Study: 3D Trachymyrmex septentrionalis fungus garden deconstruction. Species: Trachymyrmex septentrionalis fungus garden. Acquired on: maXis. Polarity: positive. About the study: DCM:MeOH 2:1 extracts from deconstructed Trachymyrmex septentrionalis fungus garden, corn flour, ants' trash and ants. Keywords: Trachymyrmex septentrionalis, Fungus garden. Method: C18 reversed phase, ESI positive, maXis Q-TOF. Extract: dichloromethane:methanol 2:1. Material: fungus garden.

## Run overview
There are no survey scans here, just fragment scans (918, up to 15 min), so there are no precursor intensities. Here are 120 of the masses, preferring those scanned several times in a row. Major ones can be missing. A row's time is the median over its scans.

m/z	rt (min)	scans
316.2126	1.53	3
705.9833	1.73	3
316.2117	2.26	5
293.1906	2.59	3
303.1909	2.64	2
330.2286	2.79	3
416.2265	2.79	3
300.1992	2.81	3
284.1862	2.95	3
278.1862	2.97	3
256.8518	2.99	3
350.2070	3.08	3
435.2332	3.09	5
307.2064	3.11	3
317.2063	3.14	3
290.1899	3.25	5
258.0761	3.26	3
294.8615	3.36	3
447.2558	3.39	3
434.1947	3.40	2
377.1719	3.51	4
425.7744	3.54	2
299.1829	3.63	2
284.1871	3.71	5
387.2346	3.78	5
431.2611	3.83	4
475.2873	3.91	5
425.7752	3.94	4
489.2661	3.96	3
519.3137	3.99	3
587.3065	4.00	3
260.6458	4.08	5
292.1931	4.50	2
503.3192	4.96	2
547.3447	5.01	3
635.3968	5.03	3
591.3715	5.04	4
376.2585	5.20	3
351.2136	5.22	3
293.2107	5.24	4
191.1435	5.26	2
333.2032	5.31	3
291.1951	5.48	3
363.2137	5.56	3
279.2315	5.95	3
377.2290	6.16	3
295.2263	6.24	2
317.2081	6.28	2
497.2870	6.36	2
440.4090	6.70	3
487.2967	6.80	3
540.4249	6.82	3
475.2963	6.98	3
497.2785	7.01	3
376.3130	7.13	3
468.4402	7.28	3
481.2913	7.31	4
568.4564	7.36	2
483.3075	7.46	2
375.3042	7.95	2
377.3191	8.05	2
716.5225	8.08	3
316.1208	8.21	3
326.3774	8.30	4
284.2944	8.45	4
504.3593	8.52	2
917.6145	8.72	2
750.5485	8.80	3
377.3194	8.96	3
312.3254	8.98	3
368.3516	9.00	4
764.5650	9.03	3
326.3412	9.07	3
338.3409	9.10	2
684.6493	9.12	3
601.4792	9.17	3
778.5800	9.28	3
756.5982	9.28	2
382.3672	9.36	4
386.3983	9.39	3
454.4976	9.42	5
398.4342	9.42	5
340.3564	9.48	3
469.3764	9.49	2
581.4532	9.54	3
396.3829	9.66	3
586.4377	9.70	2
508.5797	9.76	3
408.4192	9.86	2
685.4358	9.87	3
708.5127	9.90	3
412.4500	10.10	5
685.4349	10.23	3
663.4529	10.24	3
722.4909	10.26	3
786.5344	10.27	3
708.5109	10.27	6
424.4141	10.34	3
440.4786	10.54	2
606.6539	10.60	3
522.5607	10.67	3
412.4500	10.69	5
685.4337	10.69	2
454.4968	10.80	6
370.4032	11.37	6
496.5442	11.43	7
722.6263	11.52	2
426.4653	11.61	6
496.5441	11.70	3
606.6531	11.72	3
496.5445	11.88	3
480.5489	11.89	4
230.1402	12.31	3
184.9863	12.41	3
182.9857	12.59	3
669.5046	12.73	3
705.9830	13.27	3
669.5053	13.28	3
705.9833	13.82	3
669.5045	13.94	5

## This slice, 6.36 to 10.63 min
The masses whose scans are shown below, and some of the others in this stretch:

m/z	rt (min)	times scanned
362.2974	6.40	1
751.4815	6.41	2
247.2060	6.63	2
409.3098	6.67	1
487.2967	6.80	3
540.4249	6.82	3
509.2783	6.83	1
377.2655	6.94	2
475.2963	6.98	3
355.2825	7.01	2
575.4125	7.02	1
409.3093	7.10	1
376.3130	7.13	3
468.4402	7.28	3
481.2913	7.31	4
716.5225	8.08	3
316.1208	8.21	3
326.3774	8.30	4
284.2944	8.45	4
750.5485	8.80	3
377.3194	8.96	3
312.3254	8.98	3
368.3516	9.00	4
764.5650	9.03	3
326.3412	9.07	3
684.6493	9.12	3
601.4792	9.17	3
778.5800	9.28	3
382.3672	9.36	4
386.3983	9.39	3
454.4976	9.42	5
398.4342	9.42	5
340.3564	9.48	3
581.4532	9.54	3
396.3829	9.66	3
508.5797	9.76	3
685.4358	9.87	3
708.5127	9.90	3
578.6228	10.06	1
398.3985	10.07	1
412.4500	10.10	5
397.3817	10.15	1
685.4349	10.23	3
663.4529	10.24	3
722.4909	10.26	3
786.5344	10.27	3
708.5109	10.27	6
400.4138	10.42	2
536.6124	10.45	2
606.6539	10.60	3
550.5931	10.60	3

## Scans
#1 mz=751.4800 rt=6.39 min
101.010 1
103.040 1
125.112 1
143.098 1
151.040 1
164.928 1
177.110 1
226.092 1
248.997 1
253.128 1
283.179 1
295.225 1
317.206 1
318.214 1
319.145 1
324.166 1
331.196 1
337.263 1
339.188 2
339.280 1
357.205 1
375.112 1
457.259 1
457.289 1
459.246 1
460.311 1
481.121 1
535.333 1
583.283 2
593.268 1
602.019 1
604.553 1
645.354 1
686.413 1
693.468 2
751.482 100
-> Best ion formula, uncertain: C36H72NaO14+. A better scan would help confirm this.

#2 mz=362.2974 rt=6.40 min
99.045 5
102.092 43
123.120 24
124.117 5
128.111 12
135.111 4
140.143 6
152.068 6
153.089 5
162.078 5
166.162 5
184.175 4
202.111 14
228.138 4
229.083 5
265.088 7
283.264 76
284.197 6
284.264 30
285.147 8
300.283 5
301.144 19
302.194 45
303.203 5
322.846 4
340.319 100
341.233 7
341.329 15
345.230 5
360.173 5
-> Low-mass fragments fit 140.143 C9H18N+, 102.092 C5H12NO+.

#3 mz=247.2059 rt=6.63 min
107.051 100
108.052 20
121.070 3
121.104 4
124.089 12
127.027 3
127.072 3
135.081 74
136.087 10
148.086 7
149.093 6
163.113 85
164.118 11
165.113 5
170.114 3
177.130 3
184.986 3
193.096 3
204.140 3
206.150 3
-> Best ion formula, uncertain: C17H27O+. Confidence 0.64.
Peak assignments:
107.051: C7H7O+
135.081: C9H11O+
163.113: C11H15O+ (C6H12 lost)

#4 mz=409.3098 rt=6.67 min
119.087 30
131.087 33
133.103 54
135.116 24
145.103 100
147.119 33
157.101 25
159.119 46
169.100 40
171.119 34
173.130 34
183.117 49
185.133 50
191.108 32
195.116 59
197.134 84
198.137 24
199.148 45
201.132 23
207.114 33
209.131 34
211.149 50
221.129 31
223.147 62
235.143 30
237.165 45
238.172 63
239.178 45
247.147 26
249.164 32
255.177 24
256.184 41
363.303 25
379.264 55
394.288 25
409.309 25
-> Best ion formula, uncertain: C28H41O2+. Confidence 0.79.
Peak assignments:
131.087: C10H11+
133.103: C10H13+
135.116: C10H15+
157.101: C12H13+
183.117: C14H15+
185.133: C14H17+
191.108: C12H15O2+
197.134: C15H17+
199.148: C15H19+
211.149: C16H19+
223.147: C17H19+
237.165: C18H21+
238.172: C18H22+•
249.164: C19H21+
255.177: C18H23O+
256.184: C18H24O+•
379.264: C26H35O2+ (C2H6 lost)
394.288: C27H38O2+•
409.309: C28H41O2+ (precursor)

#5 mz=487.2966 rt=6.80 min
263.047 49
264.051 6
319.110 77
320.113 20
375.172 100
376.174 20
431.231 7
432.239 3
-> [M+H]+ of C29H43O4P; best candidate, uncertain: CC(C)(C)c1cc2c(c(C(C)(C)C)c1)OP(=O)(O)Oc1c(cc(C(C)(C)C)cc1C(C)(C)C)C2. Confidence 0.58. Likely class: Organic phosphoric acids and derivatives.
Possible structures for C29H43O4P [M+H]+ (probability):
0.58 CC(C)(C)c1cc2c(c(C(C)(C)C)c1)OP(=O)(O)Oc1c(cc(C(C)(C)C)cc1C(C)(C)C)C2
0.42 something else
Peak assignments:
263.047: C13H12O4P+
319.110: C17H20O4P+
375.172: C21H28O4P+

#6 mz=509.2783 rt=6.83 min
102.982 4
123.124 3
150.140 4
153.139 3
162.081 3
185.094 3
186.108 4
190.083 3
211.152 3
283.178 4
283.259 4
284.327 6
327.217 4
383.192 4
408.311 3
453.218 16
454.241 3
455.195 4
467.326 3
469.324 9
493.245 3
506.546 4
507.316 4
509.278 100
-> Appears at about the same time as scan 5, and together they fit one molecule, C29H43O4P, as [M+H]+ there and [M+Na]+ here. That would make the ion C29H43NaO4P+.

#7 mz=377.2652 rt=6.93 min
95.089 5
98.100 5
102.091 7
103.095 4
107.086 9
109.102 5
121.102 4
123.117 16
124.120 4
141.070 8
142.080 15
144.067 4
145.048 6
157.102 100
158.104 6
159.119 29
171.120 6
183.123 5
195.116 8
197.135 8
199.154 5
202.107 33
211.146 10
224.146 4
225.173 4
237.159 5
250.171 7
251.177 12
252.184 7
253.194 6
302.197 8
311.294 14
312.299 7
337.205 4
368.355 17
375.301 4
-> The ion is C21H38NaO4+. This ion alone may not settle the call.

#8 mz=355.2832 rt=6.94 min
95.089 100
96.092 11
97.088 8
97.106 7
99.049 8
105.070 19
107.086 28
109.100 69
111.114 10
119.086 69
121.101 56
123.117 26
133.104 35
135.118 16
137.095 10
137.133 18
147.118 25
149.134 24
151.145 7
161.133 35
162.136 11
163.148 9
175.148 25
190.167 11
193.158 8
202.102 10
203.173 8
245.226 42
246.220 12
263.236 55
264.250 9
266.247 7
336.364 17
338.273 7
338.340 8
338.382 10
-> The ion is C21H39O4+. Confidence 1.00.
Peak assignments:
105.070: C8H9+
107.086: C8H11+
119.086: C9H11+
121.101: C9H13+
123.117: C9H15+
135.118: C10H15+
137.133: C10H17+
147.118: C11H15+
161.133: C12H17+
163.148: C12H19+
175.148: C13H19+
245.226: C18H29+

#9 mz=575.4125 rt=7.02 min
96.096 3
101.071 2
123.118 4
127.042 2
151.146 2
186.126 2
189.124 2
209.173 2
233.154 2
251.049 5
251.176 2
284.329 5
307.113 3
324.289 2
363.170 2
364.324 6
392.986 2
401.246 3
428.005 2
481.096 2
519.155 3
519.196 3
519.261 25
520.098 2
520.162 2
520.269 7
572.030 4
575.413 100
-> Low-mass fragments fit 123.118 C9H15+, 101.071 C4H9N2O+.

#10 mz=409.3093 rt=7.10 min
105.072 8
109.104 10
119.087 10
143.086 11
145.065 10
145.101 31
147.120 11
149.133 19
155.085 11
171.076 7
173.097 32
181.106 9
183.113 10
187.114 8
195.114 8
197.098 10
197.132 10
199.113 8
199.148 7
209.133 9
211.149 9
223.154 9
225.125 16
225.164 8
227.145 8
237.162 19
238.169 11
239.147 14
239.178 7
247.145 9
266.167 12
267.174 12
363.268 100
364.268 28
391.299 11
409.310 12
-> Best ion formula, uncertain: C28H41O2+. A better scan would help confirm this. Confidence 0.88.
Peak assignments:
119.087: C9H11+
143.086: C11H11+
145.065: C10H9O+
145.101: C11H13+
149.133: C11H17+
155.085: C12H11+
173.097: C12H13O+
197.098: C14H13O+
197.132: C15H17+
199.113: C14H15O+
199.148: C15H19+
209.133: C16H17+
211.149: C16H19+
225.164: C17H21+
227.145: C16H19O+
266.167: C19H22O+•
267.174: C19H23O+
363.268: C26H35O+ (C2H6O lost)
391.299: C28H39O+ (H2O lost)
409.310: C28H41O2+ (precursor)

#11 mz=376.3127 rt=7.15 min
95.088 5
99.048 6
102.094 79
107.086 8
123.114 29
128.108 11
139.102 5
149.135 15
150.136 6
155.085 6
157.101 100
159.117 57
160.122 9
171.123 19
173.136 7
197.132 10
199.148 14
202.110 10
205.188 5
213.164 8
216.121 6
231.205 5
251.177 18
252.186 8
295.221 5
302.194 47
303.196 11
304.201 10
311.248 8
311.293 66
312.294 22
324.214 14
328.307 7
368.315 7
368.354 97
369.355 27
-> Low-mass fragments fit 159.117 C12H15+, 157.101 C12H13+, 128.108 C7H14NO+, 107.086 C8H11+.

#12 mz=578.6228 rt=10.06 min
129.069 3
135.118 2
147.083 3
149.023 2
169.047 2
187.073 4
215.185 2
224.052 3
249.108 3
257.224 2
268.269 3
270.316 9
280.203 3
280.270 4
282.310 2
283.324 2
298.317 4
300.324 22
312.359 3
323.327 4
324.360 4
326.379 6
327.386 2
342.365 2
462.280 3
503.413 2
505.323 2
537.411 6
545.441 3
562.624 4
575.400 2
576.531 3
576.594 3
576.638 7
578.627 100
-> Best ion formula, uncertain: C39H80NO+. A better scan would help confirm this.

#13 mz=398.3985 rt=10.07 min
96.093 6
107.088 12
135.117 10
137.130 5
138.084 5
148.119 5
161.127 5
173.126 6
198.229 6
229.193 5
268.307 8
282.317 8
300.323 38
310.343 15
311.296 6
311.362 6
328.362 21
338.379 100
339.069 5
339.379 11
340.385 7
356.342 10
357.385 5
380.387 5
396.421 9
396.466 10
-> The ion is C25H52NO2+.

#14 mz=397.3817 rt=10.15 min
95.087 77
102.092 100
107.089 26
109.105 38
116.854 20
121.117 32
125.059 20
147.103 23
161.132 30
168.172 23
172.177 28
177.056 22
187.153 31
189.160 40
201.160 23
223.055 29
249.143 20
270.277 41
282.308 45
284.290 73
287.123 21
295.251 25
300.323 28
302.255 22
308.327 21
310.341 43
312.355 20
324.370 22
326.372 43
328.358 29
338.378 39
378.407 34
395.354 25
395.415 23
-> Best ion formula, uncertain: C29H49+. A better scan would help confirm this.

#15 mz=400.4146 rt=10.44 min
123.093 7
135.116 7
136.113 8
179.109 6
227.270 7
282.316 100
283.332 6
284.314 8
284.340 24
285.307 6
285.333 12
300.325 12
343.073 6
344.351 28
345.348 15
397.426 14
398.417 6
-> The ion is C25H54NO2+.

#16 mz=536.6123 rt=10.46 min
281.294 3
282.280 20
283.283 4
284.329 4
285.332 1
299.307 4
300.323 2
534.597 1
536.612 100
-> Best ion formula, uncertain: C37H78N+.

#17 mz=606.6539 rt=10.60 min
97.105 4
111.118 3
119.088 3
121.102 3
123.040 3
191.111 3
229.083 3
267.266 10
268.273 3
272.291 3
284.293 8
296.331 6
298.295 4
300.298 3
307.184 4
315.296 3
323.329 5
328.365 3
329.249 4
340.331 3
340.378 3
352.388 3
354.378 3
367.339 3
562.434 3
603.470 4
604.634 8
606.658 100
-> Low-mass fragments fit 121.102 C9H13+, 111.118 C8H15+.

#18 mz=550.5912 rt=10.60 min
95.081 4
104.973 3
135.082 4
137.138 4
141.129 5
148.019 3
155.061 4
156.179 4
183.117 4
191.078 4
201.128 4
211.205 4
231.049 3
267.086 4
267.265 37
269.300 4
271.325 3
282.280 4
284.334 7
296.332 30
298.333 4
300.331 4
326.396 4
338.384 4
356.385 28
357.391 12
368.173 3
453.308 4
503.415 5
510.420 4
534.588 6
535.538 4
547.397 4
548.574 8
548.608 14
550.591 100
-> Best ion formula, uncertain: C37H76NO+.

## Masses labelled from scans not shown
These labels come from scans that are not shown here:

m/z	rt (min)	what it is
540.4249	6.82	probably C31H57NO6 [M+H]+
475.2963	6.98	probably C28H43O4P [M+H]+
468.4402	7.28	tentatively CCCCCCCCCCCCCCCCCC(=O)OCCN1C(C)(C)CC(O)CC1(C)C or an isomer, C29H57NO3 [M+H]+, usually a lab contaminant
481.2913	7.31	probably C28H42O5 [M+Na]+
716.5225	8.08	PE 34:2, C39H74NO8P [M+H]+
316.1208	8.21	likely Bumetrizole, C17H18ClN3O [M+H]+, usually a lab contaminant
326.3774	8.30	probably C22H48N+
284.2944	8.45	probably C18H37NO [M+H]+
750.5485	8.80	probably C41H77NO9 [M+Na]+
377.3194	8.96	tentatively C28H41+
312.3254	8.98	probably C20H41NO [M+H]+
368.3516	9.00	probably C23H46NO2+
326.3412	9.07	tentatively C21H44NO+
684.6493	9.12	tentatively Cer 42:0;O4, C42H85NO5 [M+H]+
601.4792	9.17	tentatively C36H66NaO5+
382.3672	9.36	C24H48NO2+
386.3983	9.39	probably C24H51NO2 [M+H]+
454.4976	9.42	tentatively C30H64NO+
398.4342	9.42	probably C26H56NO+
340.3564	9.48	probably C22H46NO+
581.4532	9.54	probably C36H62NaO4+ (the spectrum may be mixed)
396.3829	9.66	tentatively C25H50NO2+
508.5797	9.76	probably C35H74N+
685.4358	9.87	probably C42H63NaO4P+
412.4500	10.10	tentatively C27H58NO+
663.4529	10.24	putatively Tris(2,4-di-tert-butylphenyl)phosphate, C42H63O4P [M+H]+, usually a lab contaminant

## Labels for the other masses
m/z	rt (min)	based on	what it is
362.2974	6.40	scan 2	unassigned
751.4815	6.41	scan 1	tentatively C36H72NaO14+
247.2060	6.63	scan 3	tentatively C17H27O+
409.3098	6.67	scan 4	tentatively C28H41O2+
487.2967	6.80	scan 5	tentatively CC(C)(C)c1cc2c(c(C(C)(C)C)c1)OP(=O)(O)Oc1c(cc(C(C)(C)C)cc1C(C)(C)C)C2, C29H43O4P [M+H]+, usually a lab contaminant
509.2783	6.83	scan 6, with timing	probably [M+Na]+ of the molecule that gives 487.2967 (C29H43O4P), usually a lab contaminant
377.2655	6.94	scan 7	probably C21H38NaO4+
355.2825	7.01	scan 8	C21H39O4+
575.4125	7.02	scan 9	unassigned
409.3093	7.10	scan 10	tentatively C28H41O2+
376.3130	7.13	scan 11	unassigned
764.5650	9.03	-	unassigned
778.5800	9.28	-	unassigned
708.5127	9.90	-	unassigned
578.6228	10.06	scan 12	tentatively C39H80NO+
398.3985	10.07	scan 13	probably C25H52NO2+
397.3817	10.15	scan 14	tentatively C29H49+
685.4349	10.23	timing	probably [M+Na]+ of the molecule that gives 663.4529 (putatively Tris(2,4-di-tert-butylphenyl)phosphate), usually a lab contaminant
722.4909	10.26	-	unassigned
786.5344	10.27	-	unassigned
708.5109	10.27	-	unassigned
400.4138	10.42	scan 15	probably C25H54NO2+
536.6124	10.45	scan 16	tentatively C37H78N+
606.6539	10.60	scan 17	unassigned
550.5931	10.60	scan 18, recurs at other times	tentatively C37H76NO+ (perhaps background, or a peak's tail)

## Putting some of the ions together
- At 6.80 min, 2 masses probably come from one molecule, tentatively CC(C)(C)c1cc2c(c(C(C)(C)C)c1)OP(=O)(O)Oc1c(cc(C(C)(C)C)cc1C(C)(C)C)C2 (C29H43O4P), usually a lab contaminant: 487.2967 [M+H]+ and 509.2783 [M+Na]+.
- At 10.24 min, 2 masses probably come from one molecule, putatively Tris(2,4-di-tert-butylphenyl)phosphate (C42H63O4P), usually a lab contaminant: 663.4529 [M+H]+ and 685.4349 [M+Na]+.